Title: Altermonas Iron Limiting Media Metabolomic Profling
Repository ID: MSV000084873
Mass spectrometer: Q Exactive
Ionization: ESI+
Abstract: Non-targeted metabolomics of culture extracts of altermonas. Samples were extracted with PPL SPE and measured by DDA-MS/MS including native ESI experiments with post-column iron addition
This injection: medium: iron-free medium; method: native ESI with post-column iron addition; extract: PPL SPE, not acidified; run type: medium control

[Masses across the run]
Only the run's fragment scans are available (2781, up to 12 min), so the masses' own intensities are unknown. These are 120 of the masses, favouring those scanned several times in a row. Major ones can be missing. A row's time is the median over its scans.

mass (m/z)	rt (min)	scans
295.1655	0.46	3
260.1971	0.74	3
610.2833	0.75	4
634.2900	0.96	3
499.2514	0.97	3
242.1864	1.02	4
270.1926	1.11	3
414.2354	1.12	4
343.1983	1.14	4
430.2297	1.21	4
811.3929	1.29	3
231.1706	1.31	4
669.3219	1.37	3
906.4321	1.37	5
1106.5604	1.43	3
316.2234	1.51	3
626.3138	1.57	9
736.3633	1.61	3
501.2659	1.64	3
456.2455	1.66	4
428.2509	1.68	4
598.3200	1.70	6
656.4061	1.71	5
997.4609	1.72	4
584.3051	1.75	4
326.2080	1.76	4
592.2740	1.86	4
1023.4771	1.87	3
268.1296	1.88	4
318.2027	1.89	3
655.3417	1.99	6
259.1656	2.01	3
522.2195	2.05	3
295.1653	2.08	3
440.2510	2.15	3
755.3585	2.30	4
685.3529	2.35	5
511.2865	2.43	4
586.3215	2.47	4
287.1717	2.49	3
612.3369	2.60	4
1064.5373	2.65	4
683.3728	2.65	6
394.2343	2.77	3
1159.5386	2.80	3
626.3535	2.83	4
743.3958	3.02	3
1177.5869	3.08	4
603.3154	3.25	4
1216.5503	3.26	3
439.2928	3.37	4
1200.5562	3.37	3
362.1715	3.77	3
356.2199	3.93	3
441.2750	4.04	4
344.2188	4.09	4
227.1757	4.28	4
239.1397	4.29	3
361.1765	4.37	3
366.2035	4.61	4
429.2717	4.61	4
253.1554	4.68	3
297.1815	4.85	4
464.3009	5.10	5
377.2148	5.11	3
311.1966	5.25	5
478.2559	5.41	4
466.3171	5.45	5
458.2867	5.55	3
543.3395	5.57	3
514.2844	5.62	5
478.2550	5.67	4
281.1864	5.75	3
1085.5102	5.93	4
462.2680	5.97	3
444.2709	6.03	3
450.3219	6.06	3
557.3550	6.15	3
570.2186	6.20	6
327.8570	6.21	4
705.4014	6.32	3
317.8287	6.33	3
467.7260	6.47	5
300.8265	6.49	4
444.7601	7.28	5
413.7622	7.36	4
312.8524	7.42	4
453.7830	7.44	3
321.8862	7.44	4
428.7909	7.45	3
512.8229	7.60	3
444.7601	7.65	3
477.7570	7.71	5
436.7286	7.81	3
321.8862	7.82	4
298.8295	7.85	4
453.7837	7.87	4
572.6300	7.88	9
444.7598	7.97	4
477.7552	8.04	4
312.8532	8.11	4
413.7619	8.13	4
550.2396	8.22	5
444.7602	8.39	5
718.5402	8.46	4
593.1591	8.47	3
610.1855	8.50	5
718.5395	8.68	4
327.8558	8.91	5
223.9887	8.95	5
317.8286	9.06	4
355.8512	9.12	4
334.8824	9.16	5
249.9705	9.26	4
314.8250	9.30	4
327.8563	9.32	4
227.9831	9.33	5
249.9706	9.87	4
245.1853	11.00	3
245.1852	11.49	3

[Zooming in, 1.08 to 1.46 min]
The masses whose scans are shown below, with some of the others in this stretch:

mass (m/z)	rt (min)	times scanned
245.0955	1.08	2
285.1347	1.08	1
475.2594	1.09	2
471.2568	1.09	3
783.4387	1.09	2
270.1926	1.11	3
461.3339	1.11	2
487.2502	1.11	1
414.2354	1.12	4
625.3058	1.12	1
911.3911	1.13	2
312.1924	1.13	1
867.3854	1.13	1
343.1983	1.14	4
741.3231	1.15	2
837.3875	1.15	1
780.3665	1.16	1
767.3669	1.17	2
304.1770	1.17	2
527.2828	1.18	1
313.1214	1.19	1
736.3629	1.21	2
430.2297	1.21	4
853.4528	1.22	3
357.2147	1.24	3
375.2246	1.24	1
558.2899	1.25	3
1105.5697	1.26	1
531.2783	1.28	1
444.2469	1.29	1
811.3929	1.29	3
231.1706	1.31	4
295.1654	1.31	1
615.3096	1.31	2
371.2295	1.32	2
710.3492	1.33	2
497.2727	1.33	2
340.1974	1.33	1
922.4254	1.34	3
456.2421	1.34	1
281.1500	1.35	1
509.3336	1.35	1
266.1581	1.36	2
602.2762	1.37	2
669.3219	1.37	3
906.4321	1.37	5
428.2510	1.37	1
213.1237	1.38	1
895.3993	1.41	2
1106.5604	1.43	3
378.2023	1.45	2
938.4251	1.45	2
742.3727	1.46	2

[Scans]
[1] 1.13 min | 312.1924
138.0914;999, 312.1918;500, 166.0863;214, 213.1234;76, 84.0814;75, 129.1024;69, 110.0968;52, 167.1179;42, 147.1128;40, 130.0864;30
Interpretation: Tentative composition C15H26N3O4+.
Structure candidates for C15H25N3O4 [M+H]+, most likely first: 12% NCCCCC(NC(=O)C1CCCN1C(=O)C1CC1)C(=O)O (in silico); 88% none of these
Fragment ions: 312.1918: C15H26N3O4+ (precursor); 213.1234: C10H17N2O3+; 167.1179: C9H15N2O+; 166.0863: C9H12NO2+; 147.1128: C6H15N2O2+; 138.0914: C8H12NO+; 129.1024: C6H13N2O+; 110.0968: C7H12N+; 84.0814: C5H10N+

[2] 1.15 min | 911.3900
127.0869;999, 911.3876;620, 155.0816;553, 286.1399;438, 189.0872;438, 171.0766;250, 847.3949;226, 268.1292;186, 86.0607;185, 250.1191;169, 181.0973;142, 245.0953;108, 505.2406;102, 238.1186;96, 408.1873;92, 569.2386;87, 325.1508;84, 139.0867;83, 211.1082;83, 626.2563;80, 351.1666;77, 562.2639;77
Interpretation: Low-mass fragments fit 171.0766 C7H11N2O3+, 155.0816 C7H11N2O2+, 139.0867 C7H11N2O+, 127.0869 C6H11N2O+, 86.0607 C4H8NO+.

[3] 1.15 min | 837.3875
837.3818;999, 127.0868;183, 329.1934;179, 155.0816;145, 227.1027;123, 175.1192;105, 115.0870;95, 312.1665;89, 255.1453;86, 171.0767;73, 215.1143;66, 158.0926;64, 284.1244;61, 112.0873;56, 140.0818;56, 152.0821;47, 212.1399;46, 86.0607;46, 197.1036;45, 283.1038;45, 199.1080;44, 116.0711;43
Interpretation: Low-mass fragments fit 171.0767 C7H11N2O3+, 158.0926 C6H12N3O2+, 155.0816 C7H11N2O2+, 152.0821 C7H10N3O+, 140.0818 C6H10N3O+, 127.0868 C6H11N2O+, 116.0711 C5H10NO2+, 115.0870 C5H11N2O+, 86.0607 C4H8NO+.

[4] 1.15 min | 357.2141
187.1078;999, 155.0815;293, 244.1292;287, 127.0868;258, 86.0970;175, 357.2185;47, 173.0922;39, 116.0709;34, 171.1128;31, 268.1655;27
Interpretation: C16H29N4O5+; most likely C16H28N4O5 as [M+H]+. No structure assigned. Likely class: Polypeptides.
Structure candidates for C16H28N4O5 [M+H]+, most likely first: 9% CC(C)CC(N)C(=O)NCC(=O)N1CCCC1C(=O)NC(C)C(=O)O (in silico); 8% CCC(C)C(N)C(=O)NCC(=O)N1CCCC1C(=O)NC(C)C(=O)O (in silico); 83% none of these
Fragment ions: 244.1292: C10H18N3O4+; 187.1078: C8H15N2O3+; 155.0815: C7H11N2O2+; 127.0868: C6H11N2O+; 86.0970: C5H12N+

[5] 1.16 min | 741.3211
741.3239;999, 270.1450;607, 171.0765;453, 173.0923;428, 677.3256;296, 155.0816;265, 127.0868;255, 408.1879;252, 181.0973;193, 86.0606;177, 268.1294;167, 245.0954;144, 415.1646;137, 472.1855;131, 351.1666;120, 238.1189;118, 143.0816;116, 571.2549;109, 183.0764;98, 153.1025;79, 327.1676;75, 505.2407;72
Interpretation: Formula C30H52N4O15S ([M+H]+), rings plus double bonds: 7. No structure assigned.
Fragment ions: 741.3239: C30H53N4O15S+ (precursor); 571.2549: C23H43N2O12S+; 505.2407: C22H37N2O11+; 472.1855: C18H34NO11S+; 408.1879: C17H30NO10+; 327.1676: C14H23N4O5+; 270.1450: C12H20N3O4+; 268.1294: C12H18N3O4+; 238.1189: C11H16N3O3+; 183.0764: C8H11N2O3+; 181.0973: C9H13N2O2+; 173.0923: C7H13N2O3+; 171.0765: C7H11N2O3+; 155.0816: C7H11N2O2+; 153.1025: C8H13N2O+; 143.0816: C6H11N2O2+; 127.0868: C6H11N2O+; 86.0606: C4H8NO+

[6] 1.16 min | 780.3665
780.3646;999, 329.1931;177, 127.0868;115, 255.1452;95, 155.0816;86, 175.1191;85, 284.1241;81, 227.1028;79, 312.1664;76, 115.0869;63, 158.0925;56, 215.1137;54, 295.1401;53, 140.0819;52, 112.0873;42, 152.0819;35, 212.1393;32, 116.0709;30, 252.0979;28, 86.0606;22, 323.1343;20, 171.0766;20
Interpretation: Low-mass fragments fit 171.0766 C7H11N2O3+, 158.0925 C6H12N3O2+, 155.0816 C7H11N2O2+, 152.0819 C7H10N3O+, 140.0819 C6H10N3O+, 127.0868 C6H11N2O+, 116.0709 C5H10NO2+, 115.0869 C5H11N2O+, 86.0606 C4H8NO+.

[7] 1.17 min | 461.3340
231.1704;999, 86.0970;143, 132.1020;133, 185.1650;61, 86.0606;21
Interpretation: Ion formula C22H45N4O6+; adduct and structure open. Likely class: Carboxylic acids and derivatives.
Fragment ions: 231.1704: C11H23N2O3+; 185.1650: C10H21N2O+; 132.1020: C6H14NO2+; 86.0970: C5H12N+

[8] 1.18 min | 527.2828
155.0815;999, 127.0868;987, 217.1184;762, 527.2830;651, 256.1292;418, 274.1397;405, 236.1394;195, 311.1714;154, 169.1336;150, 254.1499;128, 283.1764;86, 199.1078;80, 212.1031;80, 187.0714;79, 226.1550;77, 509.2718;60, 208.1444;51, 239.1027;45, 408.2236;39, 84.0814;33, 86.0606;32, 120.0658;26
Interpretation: C23H39N6O8+; most likely C23H38N6O8 as [M+H]+. No structure assigned. Likely class: Polypeptides.
Structure candidates for C23H38N6O8 [M+H]+, most likely first: 11% CC(C)C(NC(=O)C1CCCN1C(=O)CN)C(=O)NCC(=O)N1CCCC1C(=O)NC(C(=O)O)C(C)O (in silico); 89% none of these
Fragment ions: 527.2830: C23H39N6O8+ (precursor); 509.2718: C23H37N6O7+; 274.1397: C11H20N3O5+; 256.1292: C11H18N3O4+; 254.1499: C12H20N3O3+; 239.1027: C11H15N2O4+; 236.1394: C12H18N3O2+; 226.1550: C11H20N3O2+; 217.1184: C9H17N2O4+; 212.1031: C9H14N3O3+; 208.1444: C11H18N3O+; 199.1078: C9H15N2O3+; 187.0714: C7H11N2O4+; 169.1336: C9H17N2O+; 155.0815: C7H11N2O2+; 127.0868: C6H11N2O+

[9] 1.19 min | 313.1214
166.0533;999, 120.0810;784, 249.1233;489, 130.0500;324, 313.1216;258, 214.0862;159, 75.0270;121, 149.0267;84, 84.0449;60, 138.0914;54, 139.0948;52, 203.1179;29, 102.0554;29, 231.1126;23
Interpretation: [M+H]+ of C14H20N2O4S; a weak lead is CS(=O)CCC(NC(=O)C(N)Cc1ccccc1)C(=O)O or something close to it. Likely class: Carboxylic acids and derivatives.
Fragment ions: 313.1216: C14H21N2O4S+ (precursor); 249.1233: C13H17N2O3+; 214.0862: C13H12NO2+; 166.0533: C5H12NO3S+; 149.0267: C5H9O3S+; 138.0914: C8H12NO+; 130.0500: C5H8NO3+; 120.0810: C8H10N+; 84.0449: C4H6NO+; 75.0270: C3H7S+

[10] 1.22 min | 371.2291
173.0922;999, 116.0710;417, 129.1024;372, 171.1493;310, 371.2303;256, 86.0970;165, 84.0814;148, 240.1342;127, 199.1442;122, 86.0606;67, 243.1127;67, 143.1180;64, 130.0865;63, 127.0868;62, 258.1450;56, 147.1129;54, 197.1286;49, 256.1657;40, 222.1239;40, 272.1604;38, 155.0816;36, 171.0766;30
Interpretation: C17H31N4O5+; most likely C17H30N4O5 as [M+H]+. No structure assigned. Likely class: Polypeptides.
Structure candidates for C17H30N4O5 [M+H]+, most likely first: 12% CC(C)C(N)C(=O)NC(C(=O)NCC(=O)N1CCCC1C(=O)O)C(C)C (in silico); 88% none of these
Fragment ions: 371.2303: C17H31N4O5+ (precursor); 258.1450: C11H20N3O4+; 256.1657: C12H22N3O3+; 243.1127: C14H15N2O2+; 240.1342: C11H18N3O3+; 222.1239: C11H16N3O2+; 199.1442: C10H19N2O2+; 197.1286: C10H17N2O2+; 173.0922: C7H13N2O3+; 171.1493: C9H19N2O+; 147.1129: C6H15N2O2+; 143.1180: C7H15N2O+; 130.0865: C6H12NO2+; 129.1024: C6H13N2O+; 127.0868: C6H11N2O+; 116.0710: C5H10NO2+; 86.0970: C5H12N+; 86.0606: C4H8NO+; 84.0814: C5H10N+

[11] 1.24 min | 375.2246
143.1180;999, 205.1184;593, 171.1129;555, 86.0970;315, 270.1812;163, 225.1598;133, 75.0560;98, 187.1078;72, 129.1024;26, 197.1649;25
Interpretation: Ion formula C16H31N4O6+; adduct and structure open. Another ion of the same compound would help confirm this.
Fragment ions: 270.1812: C13H24N3O3+; 225.1598: C12H21N2O2+; 205.1184: C8H17N2O4+; 187.1078: C8H15N2O3+; 171.1129: C8H15N2O2+; 143.1180: C7H15N2O+; 86.0970: C5H12N+; 75.0560: C2H7N2O+

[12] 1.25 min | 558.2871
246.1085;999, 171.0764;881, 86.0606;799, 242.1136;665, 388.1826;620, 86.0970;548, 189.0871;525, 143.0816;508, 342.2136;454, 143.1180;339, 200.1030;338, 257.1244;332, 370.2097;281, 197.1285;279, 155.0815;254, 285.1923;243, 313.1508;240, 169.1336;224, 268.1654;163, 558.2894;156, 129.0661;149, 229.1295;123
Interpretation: Tentative composition C23H40N7O9+. This scan alone may not settle the call.
Fragment ions: 558.2894: C23H40N7O9+ (precursor); 388.1826: C15H26N5O7+; 370.2097: C16H28N5O5+; 285.1923: C13H25N4O3+; 268.1654: C13H22N3O3+; 246.1085: C9H16N3O5+; 242.1136: C10H16N3O4+; 229.1295: C9H17N4O3+; 200.1030: C8H14N3O3+; 197.1285: C10H17N2O2+; 189.0871: C7H13N2O4+; 171.0764: C7H11N2O3+; 169.1336: C9H17N2O+; 155.0815: C7H11N2O2+; 143.1180: C7H15N2O+; 143.0816: C6H11N2O2+; 129.0661: C5H9N2O2+; 86.0970: C5H12N+; 86.0606: C4H8NO+

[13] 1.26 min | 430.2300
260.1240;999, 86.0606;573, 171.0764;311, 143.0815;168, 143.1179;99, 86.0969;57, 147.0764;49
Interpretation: C18H32N5O7+; most likely C18H31N5O7 as [M+H]+. No structure assigned. Likely class: Carboxylic acids and derivatives.
Structure candidates for C18H31N5O7 [M+H]+, most likely first: 8% CC(C)CC(NC(=O)CN)C(=O)N1CC(O)CC1C(=O)NCC(=O)NC(C)C(=O)O (in silico); 3% CCC(C)C(NC(=O)CN)C(=O)N1CC(O)CC1C(=O)NCC(=O)NC(C)C(=O)O (in silico); 89% none of these
Fragment ions: 260.1240: C10H18N3O5+; 171.0764: C7H11N2O3+; 147.0764: C5H11N2O3+; 143.1179: C7H15N2O+; 143.0815: C6H11N2O2+; 86.0969: C5H12N+; 86.0606: C4H8NO+

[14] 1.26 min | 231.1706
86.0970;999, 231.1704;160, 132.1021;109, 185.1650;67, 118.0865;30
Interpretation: [M+H]+ of C11H22N2O3; a weak lead is H-Ile-Val-OH, CCC(C)C(N)C(=O)NC(C(=O)O)C(C)C or something close to it. Likely class: Carboxylic acids and derivatives.
Structure candidates for C11H22N2O3 [M+H]+, most likely first: 26% H-Ile-Val-OH, CCC(C)C(N)C(=O)NC(C(=O)O)C(C)C; 6% Leucylvaline, CC(C)CC(N)C(=O)NC(C(=O)O)C(C)C; 68% none of these
Fragment ions: 231.1704: C11H23N2O3+ (precursor); 185.1650: C10H21N2O+; 132.1021: C6H14NO2+; 86.0970: C5H12N+

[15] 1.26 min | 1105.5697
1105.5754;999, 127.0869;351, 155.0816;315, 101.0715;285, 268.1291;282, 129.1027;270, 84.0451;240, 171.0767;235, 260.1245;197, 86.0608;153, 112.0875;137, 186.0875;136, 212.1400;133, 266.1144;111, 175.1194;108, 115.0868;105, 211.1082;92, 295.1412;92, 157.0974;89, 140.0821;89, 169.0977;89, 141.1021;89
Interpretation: Low-mass fragments fit 171.0767 C7H11N2O3+, 169.0977 C8H13N2O2+, 157.0974 C7H13N2O2+, 155.0816 C7H11N2O2+, 140.0821 C6H10N3O+, 129.1027 C6H13N2O+, 127.0869 C6H11N2O+, 115.0868 C5H11N2O+, 101.0715 C4H9N2O+, 86.0608 C4H8NO+, 84.0451 C4H6NO+.

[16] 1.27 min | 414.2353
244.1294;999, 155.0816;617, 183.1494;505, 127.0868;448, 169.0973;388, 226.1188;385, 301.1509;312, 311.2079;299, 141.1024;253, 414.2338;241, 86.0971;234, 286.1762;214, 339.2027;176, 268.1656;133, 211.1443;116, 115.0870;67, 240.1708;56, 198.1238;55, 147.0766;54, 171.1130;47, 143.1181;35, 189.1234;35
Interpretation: C18H32N5O6+; most likely C18H31N5O6 as [M+H]+. No structure assigned. Likely class: Polypeptides.
Fragment ions: 414.2338: C18H32N5O6+ (precursor); 339.2027: C16H27N4O4+; 311.2079: C15H27N4O3+; 301.1509: C12H21N4O5+; 286.1762: C13H24N3O4+; 268.1656: C13H22N3O3+; 244.1294: C10H18N3O4+; 240.1708: C12H22N3O2+; 226.1188: C10H16N3O3+; 211.1443: C11H19N2O2+; 198.1238: C9H16N3O2+; 183.1494: C10H19N2O+; 171.1130: C8H15N2O2+; 169.0973: C8H13N2O2+; 155.0816: C7H11N2O2+; 147.0766: C5H11N2O3+; 141.1024: C7H13N2O+; 127.0868: C6H11N2O+; 115.0870: C5H11N2O+; 86.0971: C5H12N+

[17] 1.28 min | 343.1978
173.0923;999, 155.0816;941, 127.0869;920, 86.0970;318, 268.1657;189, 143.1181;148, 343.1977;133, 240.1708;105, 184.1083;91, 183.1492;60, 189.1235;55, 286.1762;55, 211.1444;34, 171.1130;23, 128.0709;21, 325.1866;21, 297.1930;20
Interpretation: Ion formula C15H27N4O5+; adduct and structure open. Likely class: Polypeptides.
Fragment ions: 343.1977: C15H27N4O5+ (precursor); 286.1762: C13H24N3O4+; 268.1657: C13H22N3O3+; 240.1708: C12H22N3O2+; 189.1235: C8H17N2O3+; 184.1083: C8H14N3O2+; 183.1492: C10H19N2O+; 173.0923: C7H13N2O3+; 155.0816: C7H11N2O2+; 143.1181: C7H15N2O+; 127.0869: C6H11N2O+; 86.0970: C5H12N+

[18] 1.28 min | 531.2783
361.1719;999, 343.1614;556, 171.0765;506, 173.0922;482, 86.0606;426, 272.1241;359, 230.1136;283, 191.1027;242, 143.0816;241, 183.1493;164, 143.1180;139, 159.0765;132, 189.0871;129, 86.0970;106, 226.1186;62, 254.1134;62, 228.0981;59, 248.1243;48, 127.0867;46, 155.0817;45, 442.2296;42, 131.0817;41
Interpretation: C22H39N6O9+; most likely C22H38N6O9 as [M+H]+. No structure assigned. Likely class: Carboxylic acids and derivatives.
Fragment ions: 442.2296: C19H32N5O7+; 361.1719: C14H25N4O7+; 343.1614: C14H23N4O6+; 272.1241: C11H18N3O5+; 254.1134: C11H16N3O4+; 248.1243: C9H18N3O5+; 230.1136: C9H16N3O4+; 228.0981: C9H14N3O4+; 226.1186: C10H16N3O3+; 191.1027: C7H15N2O4+; 189.0871: C7H13N2O4+; 183.1493: C10H19N2O+; 173.0922: C7H13N2O3+; 171.0765: C7H11N2O3+; 159.0765: C6H11N2O3+; 155.0817: C7H11N2O2+; 143.1180: C7H15N2O+; 143.0816: C6H11N2O2+; 131.0817: C5H11N2O2+; 127.0867: C6H11N2O+; 86.0970: C5H12N+; 86.0606: C4H8NO+

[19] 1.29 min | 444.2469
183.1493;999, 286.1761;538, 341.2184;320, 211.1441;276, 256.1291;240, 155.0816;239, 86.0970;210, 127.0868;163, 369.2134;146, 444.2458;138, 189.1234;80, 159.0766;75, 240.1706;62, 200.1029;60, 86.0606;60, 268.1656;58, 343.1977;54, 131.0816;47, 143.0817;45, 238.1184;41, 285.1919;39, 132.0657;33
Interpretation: Tentative composition C19H34N5O7+. Another ion of the same compound would help confirm this.
Fragment ions: 369.2134: C17H29N4O5+; 343.1977: C15H27N4O5+; 341.2184: C16H29N4O4+; 286.1761: C13H24N3O4+; 268.1656: C13H22N3O3+; 256.1291: C11H18N3O4+; 240.1706: C12H22N3O2+; 238.1184: C11H16N3O3+; 211.1441: C11H19N2O2+; 200.1029: C8H14N3O3+; 189.1234: C8H17N2O3+; 183.1493: C10H19N2O+; 159.0766: C6H11N2O3+; 155.0816: C7H11N2O2+; 143.0817: C6H11N2O2+; 131.0816: C5H11N2O2+; 127.0868: C6H11N2O+; 86.0970: C5H12N+; 86.0606: C4H8NO+

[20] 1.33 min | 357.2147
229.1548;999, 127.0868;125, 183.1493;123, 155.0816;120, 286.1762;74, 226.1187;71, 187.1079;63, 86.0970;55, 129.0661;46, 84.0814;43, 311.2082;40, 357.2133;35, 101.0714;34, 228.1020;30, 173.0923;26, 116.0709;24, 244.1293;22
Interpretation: Ion formula C16H29N4O5+; adduct and structure open. Likely class: Polypeptides. Possibly formed in the source.
Fragment ions: 357.2133: C16H29N4O5+ (precursor); 286.1762: C13H24N3O4+; 229.1548: C11H21N2O3+; 226.1187: C10H16N3O3+; 187.1079: C8H15N2O3+; 183.1493: C10H19N2O+; 155.0816: C7H11N2O2+; 129.0661: C5H9N2O2+; 127.0868: C6H11N2O+; 86.0970: C5H12N+; 84.0814: C5H10N+

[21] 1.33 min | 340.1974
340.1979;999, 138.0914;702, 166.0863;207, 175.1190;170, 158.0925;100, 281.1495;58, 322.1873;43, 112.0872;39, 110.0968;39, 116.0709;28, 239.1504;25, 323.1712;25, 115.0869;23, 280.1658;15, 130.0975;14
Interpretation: Ion formula C15H26N5O4+; adduct and structure open.
Fragment ions: 340.1979: C15H26N5O4+ (precursor); 322.1873: C15H24N5O3+; 281.1495: C14H21N2O4+; 175.1190: C6H15N4O2+; 166.0863: C9H12NO2+; 158.0925: C6H12N3O2+; 138.0914: C8H12NO+; 112.0872: C5H10N3+; 110.0968: C7H12N+

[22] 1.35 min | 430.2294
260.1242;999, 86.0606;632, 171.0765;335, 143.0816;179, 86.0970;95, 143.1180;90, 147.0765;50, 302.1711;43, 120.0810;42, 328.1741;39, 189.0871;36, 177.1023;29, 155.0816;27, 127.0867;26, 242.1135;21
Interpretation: C18H32N5O7+; most likely C18H31N5O7 as [M+H]+. No structure assigned. Likely class: Carboxylic acids and derivatives.
Structure candidates for C18H31N5O7 [M+H]+, most likely first: 8% CC(C)CC(NC(=O)CN)C(=O)N1CC(O)CC1C(=O)NCC(=O)NC(C)C(=O)O (in silico); 3% CCC(C)C(NC(=O)CN)C(=O)N1CC(O)CC1C(=O)NCC(=O)NC(C)C(=O)O (in silico); 89% none of these
Fragment ions: 302.1711: C13H24N3O5+; 260.1242: C10H18N3O5+; 171.0765: C7H11N2O3+; 147.0765: C5H11N2O3+; 143.1180: C7H15N2O+; 143.0816: C6H11N2O2+; 120.0810: C8H10N+; 86.0970: C5H12N+; 86.0606: C4H8NO+

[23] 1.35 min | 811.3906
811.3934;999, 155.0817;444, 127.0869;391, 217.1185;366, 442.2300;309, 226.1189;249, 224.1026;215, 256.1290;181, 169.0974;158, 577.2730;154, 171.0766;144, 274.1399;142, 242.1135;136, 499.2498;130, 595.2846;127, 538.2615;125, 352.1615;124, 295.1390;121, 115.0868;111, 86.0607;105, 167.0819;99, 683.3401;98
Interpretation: C34H55N10O13+; most likely C34H54N10O13 as [M+H]+. No structure assigned.
Structure candidates for C34H54N10O13 [M+H]+, most likely first: 13% CC(N)C(=O)NCC(=O)N1CCCC1C(=O)NC(CO)C(=O)NCC(=O)N1CCCC1C(=O)NC(C)C(=O)NCC(=O)N1CCCC1C(=O)NC(C(=O)O)C(C)O (in silico); 87% none of these
Fragment ions: 811.3934: C34H55N10O13+ (precursor); 274.1399: C11H20N3O5+; 256.1290: C11H18N3O4+; 242.1135: C10H16N3O4+; 226.1189: C10H16N3O3+; 224.1026: C10H14N3O3+; 217.1185: C9H17N2O4+; 171.0766: C7H11N2O3+; 169.0974: C8H13N2O2+; 167.0819: C8H11N2O2+; 155.0817: C7H11N2O2+; 127.0869: C6H11N2O+; 115.0868: C5H11N2O+; 86.0607: C4H8NO+

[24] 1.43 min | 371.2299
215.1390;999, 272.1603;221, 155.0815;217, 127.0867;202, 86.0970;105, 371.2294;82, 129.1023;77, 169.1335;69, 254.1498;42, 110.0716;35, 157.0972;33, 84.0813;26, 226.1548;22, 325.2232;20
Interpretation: C17H31N4O5+; most likely C17H30N4O5 as [M+H]+. No structure assigned. Likely class: Polypeptides.
Structure candidates for C17H30N4O5 [M+H]+, most likely first: 22% CC(C)C(N)C(=O)NCC(=O)N1CCCC1C(=O)NC(C(=O)O)C(C)C (in silico); 78% none of these
Fragment ions: 371.2294: C17H31N4O5+ (precursor); 272.1603: C12H22N3O4+; 254.1498: C12H20N3O3+; 215.1390: C10H19N2O3+; 169.1335: C9H17N2O+; 155.0815: C7H11N2O2+; 129.1023: C6H13N2O+; 127.0867: C6H11N2O+; 86.0970: C5H12N+

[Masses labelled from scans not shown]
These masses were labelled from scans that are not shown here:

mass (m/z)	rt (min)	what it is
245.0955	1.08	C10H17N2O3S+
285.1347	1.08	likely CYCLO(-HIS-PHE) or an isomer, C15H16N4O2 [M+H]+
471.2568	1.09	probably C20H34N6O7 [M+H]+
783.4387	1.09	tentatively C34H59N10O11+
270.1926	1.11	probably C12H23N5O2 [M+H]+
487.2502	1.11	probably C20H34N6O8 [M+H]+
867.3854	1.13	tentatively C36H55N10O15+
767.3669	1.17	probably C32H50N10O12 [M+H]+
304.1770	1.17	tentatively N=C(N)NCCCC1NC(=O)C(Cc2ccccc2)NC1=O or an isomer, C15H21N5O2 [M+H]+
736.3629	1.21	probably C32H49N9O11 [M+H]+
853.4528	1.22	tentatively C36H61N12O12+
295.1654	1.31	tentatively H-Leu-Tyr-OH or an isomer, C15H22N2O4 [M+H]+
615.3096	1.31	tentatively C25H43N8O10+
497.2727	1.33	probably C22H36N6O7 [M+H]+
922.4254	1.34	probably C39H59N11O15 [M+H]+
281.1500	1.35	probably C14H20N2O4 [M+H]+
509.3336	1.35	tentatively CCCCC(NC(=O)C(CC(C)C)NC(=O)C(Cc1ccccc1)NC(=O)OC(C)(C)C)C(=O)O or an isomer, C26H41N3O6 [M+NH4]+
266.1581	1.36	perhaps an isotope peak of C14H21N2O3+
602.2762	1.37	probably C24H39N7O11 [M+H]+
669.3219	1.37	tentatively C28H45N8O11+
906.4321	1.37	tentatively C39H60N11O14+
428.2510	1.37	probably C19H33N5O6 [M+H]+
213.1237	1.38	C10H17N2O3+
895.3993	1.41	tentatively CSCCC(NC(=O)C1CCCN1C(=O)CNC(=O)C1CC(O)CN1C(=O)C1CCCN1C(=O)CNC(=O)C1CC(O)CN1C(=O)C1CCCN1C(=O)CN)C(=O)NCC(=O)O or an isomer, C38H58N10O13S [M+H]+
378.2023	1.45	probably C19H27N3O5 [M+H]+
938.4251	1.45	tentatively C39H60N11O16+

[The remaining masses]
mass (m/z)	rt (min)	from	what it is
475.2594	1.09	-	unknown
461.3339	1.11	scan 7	C22H45N4O6+
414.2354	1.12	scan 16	probably C18H31N5O6 [M+H]+
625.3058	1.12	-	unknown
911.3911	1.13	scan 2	unknown
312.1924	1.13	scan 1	tentatively C15H26N3O4+
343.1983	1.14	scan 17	C15H27N4O5+
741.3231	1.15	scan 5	probably C30H52N4O15S [M+H]+
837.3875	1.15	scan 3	unknown
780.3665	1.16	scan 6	unknown
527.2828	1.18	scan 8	probably C23H38N6O8 [M+H]+
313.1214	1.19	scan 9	tentatively CS(=O)CCC(NC(=O)C(N)Cc1ccccc1)C(=O)O or an isomer, C14H20N2O4S [M+H]+
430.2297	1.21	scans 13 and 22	probably C18H31N5O7 [M+H]+
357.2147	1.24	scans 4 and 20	probably C16H28N4O5 [M+H]+
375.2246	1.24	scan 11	probably C16H31N4O6+
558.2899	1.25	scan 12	tentatively C23H40N7O9+
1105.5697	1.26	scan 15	unknown
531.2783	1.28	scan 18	probably C22H38N6O9 [M+H]+
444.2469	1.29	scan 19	tentatively C19H34N5O7+
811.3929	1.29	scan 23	probably C34H54N10O13 [M+H]+
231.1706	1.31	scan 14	tentatively H-Ile-Val-OH or an isomer, C11H22N2O3 [M+H]+
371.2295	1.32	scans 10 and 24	probably C17H30N4O5 [M+H]+
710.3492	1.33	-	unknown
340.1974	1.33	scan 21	C15H26N5O4+
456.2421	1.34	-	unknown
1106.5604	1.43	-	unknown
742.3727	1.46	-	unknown